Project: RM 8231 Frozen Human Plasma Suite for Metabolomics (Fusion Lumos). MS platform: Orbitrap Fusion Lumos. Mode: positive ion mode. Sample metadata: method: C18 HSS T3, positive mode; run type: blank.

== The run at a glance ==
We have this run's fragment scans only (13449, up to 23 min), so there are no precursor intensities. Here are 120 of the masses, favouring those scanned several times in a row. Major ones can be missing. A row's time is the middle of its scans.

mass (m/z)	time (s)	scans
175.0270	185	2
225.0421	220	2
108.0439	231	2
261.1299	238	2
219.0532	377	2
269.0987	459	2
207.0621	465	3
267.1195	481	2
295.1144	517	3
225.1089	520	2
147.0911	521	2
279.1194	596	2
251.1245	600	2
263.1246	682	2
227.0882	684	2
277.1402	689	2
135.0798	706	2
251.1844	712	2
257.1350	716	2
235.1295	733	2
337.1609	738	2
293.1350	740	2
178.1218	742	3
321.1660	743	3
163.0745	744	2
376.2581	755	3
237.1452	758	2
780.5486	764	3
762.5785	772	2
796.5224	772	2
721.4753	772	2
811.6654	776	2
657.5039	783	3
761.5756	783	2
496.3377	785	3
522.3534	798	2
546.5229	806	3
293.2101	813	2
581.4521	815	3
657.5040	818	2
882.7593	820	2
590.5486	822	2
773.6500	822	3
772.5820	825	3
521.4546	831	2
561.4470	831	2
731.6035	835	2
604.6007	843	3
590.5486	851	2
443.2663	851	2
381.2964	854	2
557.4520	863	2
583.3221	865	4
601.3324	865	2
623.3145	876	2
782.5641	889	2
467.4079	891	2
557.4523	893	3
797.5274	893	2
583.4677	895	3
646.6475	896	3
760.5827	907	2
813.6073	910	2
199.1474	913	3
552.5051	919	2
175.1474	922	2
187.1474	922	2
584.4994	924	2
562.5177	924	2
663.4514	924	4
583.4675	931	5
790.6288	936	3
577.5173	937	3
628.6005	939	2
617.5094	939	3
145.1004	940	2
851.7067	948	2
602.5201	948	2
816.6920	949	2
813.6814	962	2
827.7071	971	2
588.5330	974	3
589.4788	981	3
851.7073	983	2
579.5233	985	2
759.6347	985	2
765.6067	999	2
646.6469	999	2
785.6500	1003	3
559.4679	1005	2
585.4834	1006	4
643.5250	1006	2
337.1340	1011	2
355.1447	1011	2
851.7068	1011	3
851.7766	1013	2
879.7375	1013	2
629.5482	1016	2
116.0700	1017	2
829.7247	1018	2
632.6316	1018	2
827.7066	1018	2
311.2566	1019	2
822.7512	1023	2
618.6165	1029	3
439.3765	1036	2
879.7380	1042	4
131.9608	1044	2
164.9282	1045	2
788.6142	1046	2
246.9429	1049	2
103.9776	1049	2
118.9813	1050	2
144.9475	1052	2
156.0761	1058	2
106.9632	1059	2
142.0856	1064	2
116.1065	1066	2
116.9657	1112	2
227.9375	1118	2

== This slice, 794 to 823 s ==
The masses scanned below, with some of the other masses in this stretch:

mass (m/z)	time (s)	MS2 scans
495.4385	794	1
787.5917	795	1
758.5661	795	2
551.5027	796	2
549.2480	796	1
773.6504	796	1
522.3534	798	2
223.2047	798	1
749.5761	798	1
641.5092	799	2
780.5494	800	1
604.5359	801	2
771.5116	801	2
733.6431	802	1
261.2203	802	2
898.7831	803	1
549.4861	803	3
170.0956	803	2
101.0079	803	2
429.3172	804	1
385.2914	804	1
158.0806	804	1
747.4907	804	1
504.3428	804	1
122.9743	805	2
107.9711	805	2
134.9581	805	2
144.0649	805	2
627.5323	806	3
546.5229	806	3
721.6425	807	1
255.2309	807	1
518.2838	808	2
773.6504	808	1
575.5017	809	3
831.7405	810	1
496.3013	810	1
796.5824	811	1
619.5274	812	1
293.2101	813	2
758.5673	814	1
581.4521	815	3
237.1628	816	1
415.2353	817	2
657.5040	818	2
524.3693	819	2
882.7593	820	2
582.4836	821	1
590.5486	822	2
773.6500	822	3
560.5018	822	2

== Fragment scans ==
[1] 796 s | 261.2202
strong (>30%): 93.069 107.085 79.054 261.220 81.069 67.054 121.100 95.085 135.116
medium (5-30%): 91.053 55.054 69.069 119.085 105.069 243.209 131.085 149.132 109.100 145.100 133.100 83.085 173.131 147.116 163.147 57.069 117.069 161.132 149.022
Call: Composition C18H29O+; not identified further.
Peak assignments: m/z 55.054 C4H7+; m/z 57.069 C4H9+; m/z 67.054 C5H7+; m/z 69.069 C5H9+; m/z 79.054 C6H7+; m/z 81.069 C6H9+; m/z 83.085 C6H11+; m/z 91.053 C7H7+; m/z 93.069 C7H9+; m/z 95.085 C7H11+; m/z 105.069 C8H9+; m/z 107.085 C8H11+; m/z 109.100 C8H13+; m/z 117.069 C9H9+; m/z 119.085 C9H11+; m/z 121.100 C9H13+; m/z 131.085 C10H11+; m/z 133.100 C10H13+; m/z 135.116 C10H15+; m/z 145.100 C11H13+; m/z 147.116 C11H15+; m/z 149.132 C11H17+; m/z 161.132 C12H17+; m/z 163.147 C12H19+; m/z 173.131 C13H17+; m/z 243.209 C18H27+; m/z 261.220 C18H29O+ precursor

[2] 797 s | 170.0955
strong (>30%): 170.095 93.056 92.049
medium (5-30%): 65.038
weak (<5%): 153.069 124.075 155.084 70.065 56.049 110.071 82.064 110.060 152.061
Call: Composition C12H12N+; not identified further.
Peak assignments: m/z 65.038 C5H5+; m/z 92.049 C6H6N+; m/z 93.056 C6H7N+•; m/z 153.069 C12H9+; m/z 170.095 C12H12N+ precursor

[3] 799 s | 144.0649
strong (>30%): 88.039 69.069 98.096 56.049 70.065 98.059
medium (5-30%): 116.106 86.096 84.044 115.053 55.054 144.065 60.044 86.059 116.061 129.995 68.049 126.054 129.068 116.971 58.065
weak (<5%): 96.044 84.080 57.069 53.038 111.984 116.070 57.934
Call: Composition C6H10NO3+; not identified further.
Peak assignments: m/z 53.038 C4H5+; m/z 55.054 C4H7+; m/z 56.049 C3H6N+; m/z 57.069 C4H9+; m/z 58.065 C3H8N+; m/z 60.044 C2H6NO+; m/z 68.049 C4H6N+; m/z 69.069 C5H9+; m/z 70.065 C4H8N+; m/z 84.044 C4H6NO+; m/z 86.059 C4H8NO+; m/z 88.039 C3H6NO2+; m/z 96.044 C5H6NO+; m/z 98.059 C5H8NO+; m/z 126.054 C6H8NO2+; m/z 144.065 C6H10NO3+ precursor

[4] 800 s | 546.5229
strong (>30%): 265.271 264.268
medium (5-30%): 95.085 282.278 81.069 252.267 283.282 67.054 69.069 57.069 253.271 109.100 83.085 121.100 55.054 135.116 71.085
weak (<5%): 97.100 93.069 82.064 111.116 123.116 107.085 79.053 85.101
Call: [M+H-H2O]+ of Cer 18:1;O2/18:1, C36H69NO3 (rule-based lipid annotation).
Peak assignments: m/z 55.054 C4H7+; m/z 57.069 C4H9+; m/z 67.054 C5H7+; m/z 69.069 C5H9+; m/z 71.085 C5H11+; m/z 81.069 C6H9+; m/z 82.064 C5H8N+; m/z 83.085 C6H11+; m/z 93.069 C7H9+; m/z 95.085 C7H11+; m/z 97.100 C7H13+; m/z 109.100 C8H13+; m/z 111.116 C8H15+; m/z 121.100 C9H13+; m/z 135.116 C10H15+; m/z 252.267 C17H34N+

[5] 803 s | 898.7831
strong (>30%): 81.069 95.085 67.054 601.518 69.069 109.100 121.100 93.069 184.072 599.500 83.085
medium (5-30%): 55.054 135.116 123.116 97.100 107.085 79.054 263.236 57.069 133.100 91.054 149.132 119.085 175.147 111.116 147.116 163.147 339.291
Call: Level 3: TG 54:5 | C57H100O6 | [M+NH4]+. Only the total of carbons and double bonds is known.
Peak assignments: m/z 55.054 C4H7+; m/z 57.069 C4H9+; m/z 67.054 C5H7+; m/z 69.069 C5H9+; m/z 79.054 C6H7+; m/z 81.069 C6H9+; m/z 83.085 C6H11+; m/z 91.054 C7H7+; m/z 93.069 C7H9+; m/z 95.085 C7H11+; m/z 97.100 C7H13+; m/z 107.085 C8H11+; m/z 109.100 C8H13+; m/z 111.116 C8H15+; m/z 119.085 C9H11+; m/z 121.100 C9H13+; m/z 123.116 C9H15+; m/z 133.100 C10H13+; m/z 135.116 C10H15+; m/z 147.116 C11H15+; m/z 149.132 C11H17+; m/z 163.147 C12H19+; m/z 175.147 C13H19+; m/z 599.500 C39H67O4+

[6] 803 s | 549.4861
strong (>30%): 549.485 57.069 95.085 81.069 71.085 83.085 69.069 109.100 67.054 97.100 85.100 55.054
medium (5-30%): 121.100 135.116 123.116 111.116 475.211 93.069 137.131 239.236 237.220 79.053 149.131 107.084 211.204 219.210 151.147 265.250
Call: Composition C35H65O4+; not identified further. Likely class: Glycerolipids.
Peak assignments: m/z 55.054 C4H7+; m/z 57.069 C4H9+; m/z 67.054 C5H7+; m/z 69.069 C5H9+; m/z 71.085 C5H11+; m/z 79.053 C6H7+; m/z 81.069 C6H9+; m/z 83.085 C6H11+; m/z 85.100 C6H13+; m/z 93.069 C7H9+; m/z 95.085 C7H11+; m/z 97.100 C7H13+; m/z 107.084 C8H11+; m/z 109.100 C8H13+; m/z 111.116 C8H15+; m/z 121.100 C9H13+; m/z 123.116 C9H15+; m/z 135.116 C10H15+; m/z 137.131 C10H17+; m/z 149.131 C11H17+; m/z 151.147 C11H19+; m/z 211.204 C14H27O+; m/z 219.210 C16H27+; m/z 237.220 C16H29O+; m/z 239.236 C16H31O+; m/z 265.250 C18H33O+; m/z 549.485 C35H65O4+ precursor

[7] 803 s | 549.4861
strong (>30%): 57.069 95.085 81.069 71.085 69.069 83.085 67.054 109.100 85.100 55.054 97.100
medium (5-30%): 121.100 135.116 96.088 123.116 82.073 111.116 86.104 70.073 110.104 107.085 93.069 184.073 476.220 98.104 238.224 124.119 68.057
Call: Composition C35H65O4+; not identified further.
Peak assignments: m/z 55.054 C4H7+; m/z 57.069 C4H9+; m/z 67.054 C5H7+; m/z 69.069 C5H9+; m/z 71.085 C5H11+; m/z 81.069 C6H9+; m/z 83.085 C6H11+; m/z 85.100 C6H13+; m/z 93.069 C7H9+; m/z 95.085 C7H11+; m/z 97.100 C7H13+; m/z 107.085 C8H11+; m/z 109.100 C8H13+; m/z 111.116 C8H15+; m/z 121.100 C9H13+; m/z 123.116 C9H15+; m/z 135.116 C10H15+

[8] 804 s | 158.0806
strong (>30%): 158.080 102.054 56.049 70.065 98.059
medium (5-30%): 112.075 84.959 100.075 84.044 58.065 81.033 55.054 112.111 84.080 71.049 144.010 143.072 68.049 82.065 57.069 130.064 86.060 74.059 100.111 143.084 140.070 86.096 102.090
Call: Composition C7H12NO3+; not identified further.
Peak assignments: m/z 55.054 C4H7+; m/z 56.049 C3H6N+; m/z 57.069 C4H9+; m/z 58.065 C3H8N+; m/z 68.049 C4H6N+; m/z 70.065 C4H8N+; m/z 71.049 C4H7O+; m/z 74.059 C3H8NO+; m/z 81.033 C5H5O+; m/z 82.065 C5H8N+; m/z 84.044 C4H6NO+; m/z 84.080 C5H10N+; m/z 86.060 C4H8NO+; m/z 86.096 C5H12N+; m/z 98.059 C5H8NO+; m/z 100.075 C5H10NO+; m/z 102.054 C4H8NO2+; m/z 102.090 C5H12NO+; m/z 112.075 C6H10NO+; m/z 140.070 C7H10NO2+; m/z 158.080 C7H12NO3+ precursor

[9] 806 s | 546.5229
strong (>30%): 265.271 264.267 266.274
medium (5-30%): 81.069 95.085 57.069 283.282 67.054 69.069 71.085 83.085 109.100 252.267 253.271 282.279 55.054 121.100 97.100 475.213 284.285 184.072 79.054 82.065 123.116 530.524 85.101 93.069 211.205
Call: ceramide; Cer 18:1;O2/18:1; C36H69NO3; [M+H-H2O]+. Double-bond positions are not determined.
Peak assignments: m/z 55.054 C4H7+; m/z 57.069 C4H9+; m/z 67.054 C5H7+; m/z 69.069 C5H9+; m/z 71.085 C5H11+; m/z 79.054 C6H7+; m/z 81.069 C6H9+; m/z 82.065 C5H8N+; m/z 83.085 C6H11+; m/z 85.101 C6H13+; m/z 93.069 C7H9+; m/z 95.085 C7H11+; m/z 97.100 C7H13+; m/z 109.100 C8H13+; m/z 121.100 C9H13+; m/z 123.116 C9H15+; m/z 252.267 C17H34N+; m/z 264.267 C18H34N+

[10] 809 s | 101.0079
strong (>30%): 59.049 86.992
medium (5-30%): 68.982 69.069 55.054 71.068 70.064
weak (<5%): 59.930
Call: Probably not a sample metabolite as such: magnesium adduct ion, MgC2H5O3+.

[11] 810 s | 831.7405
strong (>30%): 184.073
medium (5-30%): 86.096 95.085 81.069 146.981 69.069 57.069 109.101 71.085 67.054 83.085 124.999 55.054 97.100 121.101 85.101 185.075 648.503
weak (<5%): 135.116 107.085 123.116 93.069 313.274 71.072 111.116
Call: Fragments with one fitting formula: 121.101 C9H13+, 109.101 C8H13+, 97.100 C7H13+, 95.085 C7H11+, 86.096 C5H12N+, 85.101 C6H13+, 83.085 C6H11+, 81.069 C6H9+, 71.085 C5H11+, 69.069 C5H9+, 67.054 C5H7+, 57.069 C4H9+, 55.054 C4H7+. No formula scored well. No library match.

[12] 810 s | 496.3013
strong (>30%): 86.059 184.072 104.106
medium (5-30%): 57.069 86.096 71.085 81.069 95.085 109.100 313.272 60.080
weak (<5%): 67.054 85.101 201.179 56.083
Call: Ion C23H47NO8P+, likely [M+H]+ of C23H46NO8P; structure open. Likely class: Glycerophospholipids.
Peak assignments: m/z 57.069 C4H9+; m/z 60.080 C3H10N+; m/z 67.054 C5H7+; m/z 71.085 C5H11+; m/z 81.069 C6H9+; m/z 85.101 C6H13+; m/z 86.059 C4H8NO+; m/z 86.096 C5H12N+; m/z 95.085 C7H11+; m/z 104.106 C5H14NO+; m/z 109.100 C8H13+; m/z 184.072 C5H15NO4P+; m/z 313.272 C19H37O3+
Possible structures for C23H46NO8P [M+H]+ (probability): CCCCCCCCCCCCCCCC(=O)OCC(O)COP(=O)(O)OCCNC(C)=O, p=0.24; not listed, p=0.76

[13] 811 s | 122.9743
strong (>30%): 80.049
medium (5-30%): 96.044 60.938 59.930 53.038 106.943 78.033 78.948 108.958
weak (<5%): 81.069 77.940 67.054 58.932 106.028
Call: No formula scored well. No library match.

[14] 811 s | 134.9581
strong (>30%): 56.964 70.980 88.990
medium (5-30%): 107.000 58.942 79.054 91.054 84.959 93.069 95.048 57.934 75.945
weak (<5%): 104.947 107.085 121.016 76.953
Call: No formula scored well. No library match.

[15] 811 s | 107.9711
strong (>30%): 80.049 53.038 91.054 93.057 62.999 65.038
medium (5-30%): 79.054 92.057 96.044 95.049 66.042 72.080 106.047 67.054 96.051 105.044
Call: No formula scored well. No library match.

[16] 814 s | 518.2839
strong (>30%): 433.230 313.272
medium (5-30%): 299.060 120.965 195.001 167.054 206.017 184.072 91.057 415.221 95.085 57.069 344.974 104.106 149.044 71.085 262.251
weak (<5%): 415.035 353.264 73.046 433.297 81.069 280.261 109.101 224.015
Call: Elutes with scan 12, and the two masses fit one molecule, C23H46NO8P, as [M+H]+ there and [M+Na]+ here. [M+Na]+ of C23H46NO8P; a weak lead is CCCCCCCCCCCCCCCC(=O)OCC(O)COP(=O)(O)OCCNC(C)=O or something close to it.
Peak assignments: m/z 57.069 C4H9+; m/z 71.085 C5H11+; m/z 95.085 C7H11+; m/z 104.106 C5H14NO+; m/z 149.044 C5H9O5+; m/z 195.001 C3H9NaO6P+; m/z 206.017 C4H10NNaO5P+; m/z 262.251 C18H32N+; m/z 313.272 C19H37O3+; m/z 353.264 C19H38NaO4+; m/z 415.221 C21H36O6P+

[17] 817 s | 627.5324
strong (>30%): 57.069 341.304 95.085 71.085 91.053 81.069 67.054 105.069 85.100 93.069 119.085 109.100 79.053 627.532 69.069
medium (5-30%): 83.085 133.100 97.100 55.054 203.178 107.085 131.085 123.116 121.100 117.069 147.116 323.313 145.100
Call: Tentative composition C41H71O4+.
Peak assignments: m/z 55.054 C4H7+; m/z 57.069 C4H9+; m/z 67.054 C5H7+; m/z 69.069 C5H9+; m/z 71.085 C5H11+; m/z 79.053 C6H7+; m/z 81.069 C6H9+; m/z 83.085 C6H11+; m/z 85.100 C6H13+; m/z 91.053 C7H7+; m/z 93.069 C7H9+; m/z 95.085 C7H11+; m/z 97.100 C7H13+; m/z 105.069 C8H9+; m/z 107.085 C8H11+; m/z 109.100 C8H13+; m/z 117.069 C9H9+; m/z 119.085 C9H11+; m/z 121.100 C9H13+; m/z 123.116 C9H15+; m/z 131.085 C10H11+; m/z 133.100 C10H13+; m/z 145.100 C11H13+; m/z 147.116 C11H15+; m/z 203.178 C15H23+; m/z 341.304 C21H41O3+; m/z 627.532 C41H71O4+ precursor

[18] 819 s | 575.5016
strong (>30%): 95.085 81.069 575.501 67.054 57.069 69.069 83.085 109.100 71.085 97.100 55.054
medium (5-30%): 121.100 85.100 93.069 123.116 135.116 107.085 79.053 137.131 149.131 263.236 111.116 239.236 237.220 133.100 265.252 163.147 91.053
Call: Composition C37H67O4+; not identified further. Likely class: Glycerolipids.
Peak assignments: m/z 55.054 C4H7+; m/z 57.069 C4H9+; m/z 67.054 C5H7+; m/z 69.069 C5H9+; m/z 71.085 C5H11+; m/z 79.053 C6H7+; m/z 81.069 C6H9+; m/z 83.085 C6H11+; m/z 85.100 C6H13+; m/z 91.053 C7H7+; m/z 93.069 C7H9+; m/z 95.085 C7H11+; m/z 97.100 C7H13+; m/z 107.085 C8H11+; m/z 109.100 C8H13+; m/z 111.116 C8H15+; m/z 121.100 C9H13+; m/z 123.116 C9H15+; m/z 133.100 C10H13+; m/z 135.116 C10H15+; m/z 137.131 C10H17+; m/z 149.131 C11H17+; m/z 163.147 C12H19+; m/z 237.220 C16H29O+; m/z 239.236 C16H31O+; m/z 263.236 C18H31O+; m/z 265.252 C18H33O+; m/z 575.501 C37H67O4+ precursor

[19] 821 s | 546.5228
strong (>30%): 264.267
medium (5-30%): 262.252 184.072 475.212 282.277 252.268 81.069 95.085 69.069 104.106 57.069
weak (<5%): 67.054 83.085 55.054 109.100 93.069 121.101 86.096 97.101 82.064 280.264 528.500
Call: ceramide; Cer 18:1;O2/18:1; C36H69NO3; [M+H-H2O]+. Double-bond positions are not determined.
Peak assignments: m/z 57.069 C4H9+; m/z 67.054 C5H7+; m/z 69.069 C5H9+; m/z 81.069 C6H9+; m/z 95.085 C7H11+; m/z 262.252 C18H32N+; m/z 264.267 C18H34N+; m/z 282.277 C18H36NO+

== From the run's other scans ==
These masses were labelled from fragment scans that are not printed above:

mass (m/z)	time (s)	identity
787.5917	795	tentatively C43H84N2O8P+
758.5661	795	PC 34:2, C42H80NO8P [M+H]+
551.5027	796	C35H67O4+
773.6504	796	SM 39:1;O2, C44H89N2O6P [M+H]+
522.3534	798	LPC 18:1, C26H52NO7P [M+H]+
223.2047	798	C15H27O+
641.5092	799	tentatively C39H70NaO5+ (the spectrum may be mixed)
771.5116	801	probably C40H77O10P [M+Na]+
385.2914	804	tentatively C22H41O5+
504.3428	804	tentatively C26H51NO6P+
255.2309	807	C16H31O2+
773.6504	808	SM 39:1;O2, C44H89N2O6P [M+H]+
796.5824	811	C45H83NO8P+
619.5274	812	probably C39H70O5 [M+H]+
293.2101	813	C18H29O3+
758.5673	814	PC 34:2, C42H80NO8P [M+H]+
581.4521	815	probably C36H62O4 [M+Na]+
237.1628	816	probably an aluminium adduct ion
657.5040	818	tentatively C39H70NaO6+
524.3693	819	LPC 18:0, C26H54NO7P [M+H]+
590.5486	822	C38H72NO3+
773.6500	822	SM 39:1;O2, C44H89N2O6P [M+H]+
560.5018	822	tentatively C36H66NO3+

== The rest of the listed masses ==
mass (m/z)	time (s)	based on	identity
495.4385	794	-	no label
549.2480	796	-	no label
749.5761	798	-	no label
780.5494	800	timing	probably [M+Na]+ of the molecule that gives 758.5661 (PC 34:2)
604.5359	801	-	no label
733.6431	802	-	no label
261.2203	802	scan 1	C18H29O+
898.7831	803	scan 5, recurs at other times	TG 54:5, C57H100O6 [M+NH4]+ (perhaps background, or a peak's tail)
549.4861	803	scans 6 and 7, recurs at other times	C35H65O4+ (perhaps background, or a peak's tail)
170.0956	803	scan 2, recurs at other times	C12H12N+ (perhaps background, or a peak's tail)
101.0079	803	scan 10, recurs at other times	probably a magnesium adduct ion (perhaps background, or a peak's tail)
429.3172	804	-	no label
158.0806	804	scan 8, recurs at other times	C7H12NO3+ (perhaps background, or a peak's tail)
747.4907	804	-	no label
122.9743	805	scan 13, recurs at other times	no label (perhaps background, or a peak's tail)
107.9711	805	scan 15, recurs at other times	no label (perhaps background, or a peak's tail)
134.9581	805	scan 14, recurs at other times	no label (perhaps background, or a peak's tail)
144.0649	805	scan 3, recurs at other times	C6H10NO3+ (perhaps background, or a peak's tail)
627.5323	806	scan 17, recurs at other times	tentatively C41H71O4+ (perhaps background, or a peak's tail)
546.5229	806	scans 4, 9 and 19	Cer 18:1;O2/18:1, C36H69NO3 [M+H-H2O]+
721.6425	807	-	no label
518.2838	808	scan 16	tentatively CCCCCCCCCCCCCCCC(=O)OCC(O)COP(=O)(O)OCCNC(C)=O or an isomer, C23H46NO8P [M+Na]+
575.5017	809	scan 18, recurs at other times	C37H67O4+ (perhaps background, or a peak's tail)
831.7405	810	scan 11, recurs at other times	no label (perhaps background, or a peak's tail)
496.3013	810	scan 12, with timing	probably [M+H]+ of the molecule that gives 518.2838 (C23H46NO8P)
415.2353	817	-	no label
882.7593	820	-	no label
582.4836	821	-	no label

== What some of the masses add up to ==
- At 795 s, 2 masses probably come from one molecule, PC 34:2 (C42H80NO8P): 758.5661 [M+H]+ and 780.5494 [M+Na]+.
- At 808 s, 2 masses probably come from one molecule, tentatively CCCCCCCCCCCCCCCC(=O)OCC(O)COP(=O)(O)OCCNC(C)=O or an isomer (C23H46NO8P): 518.2838 [M+Na]+ and 496.3013 [M+H]+.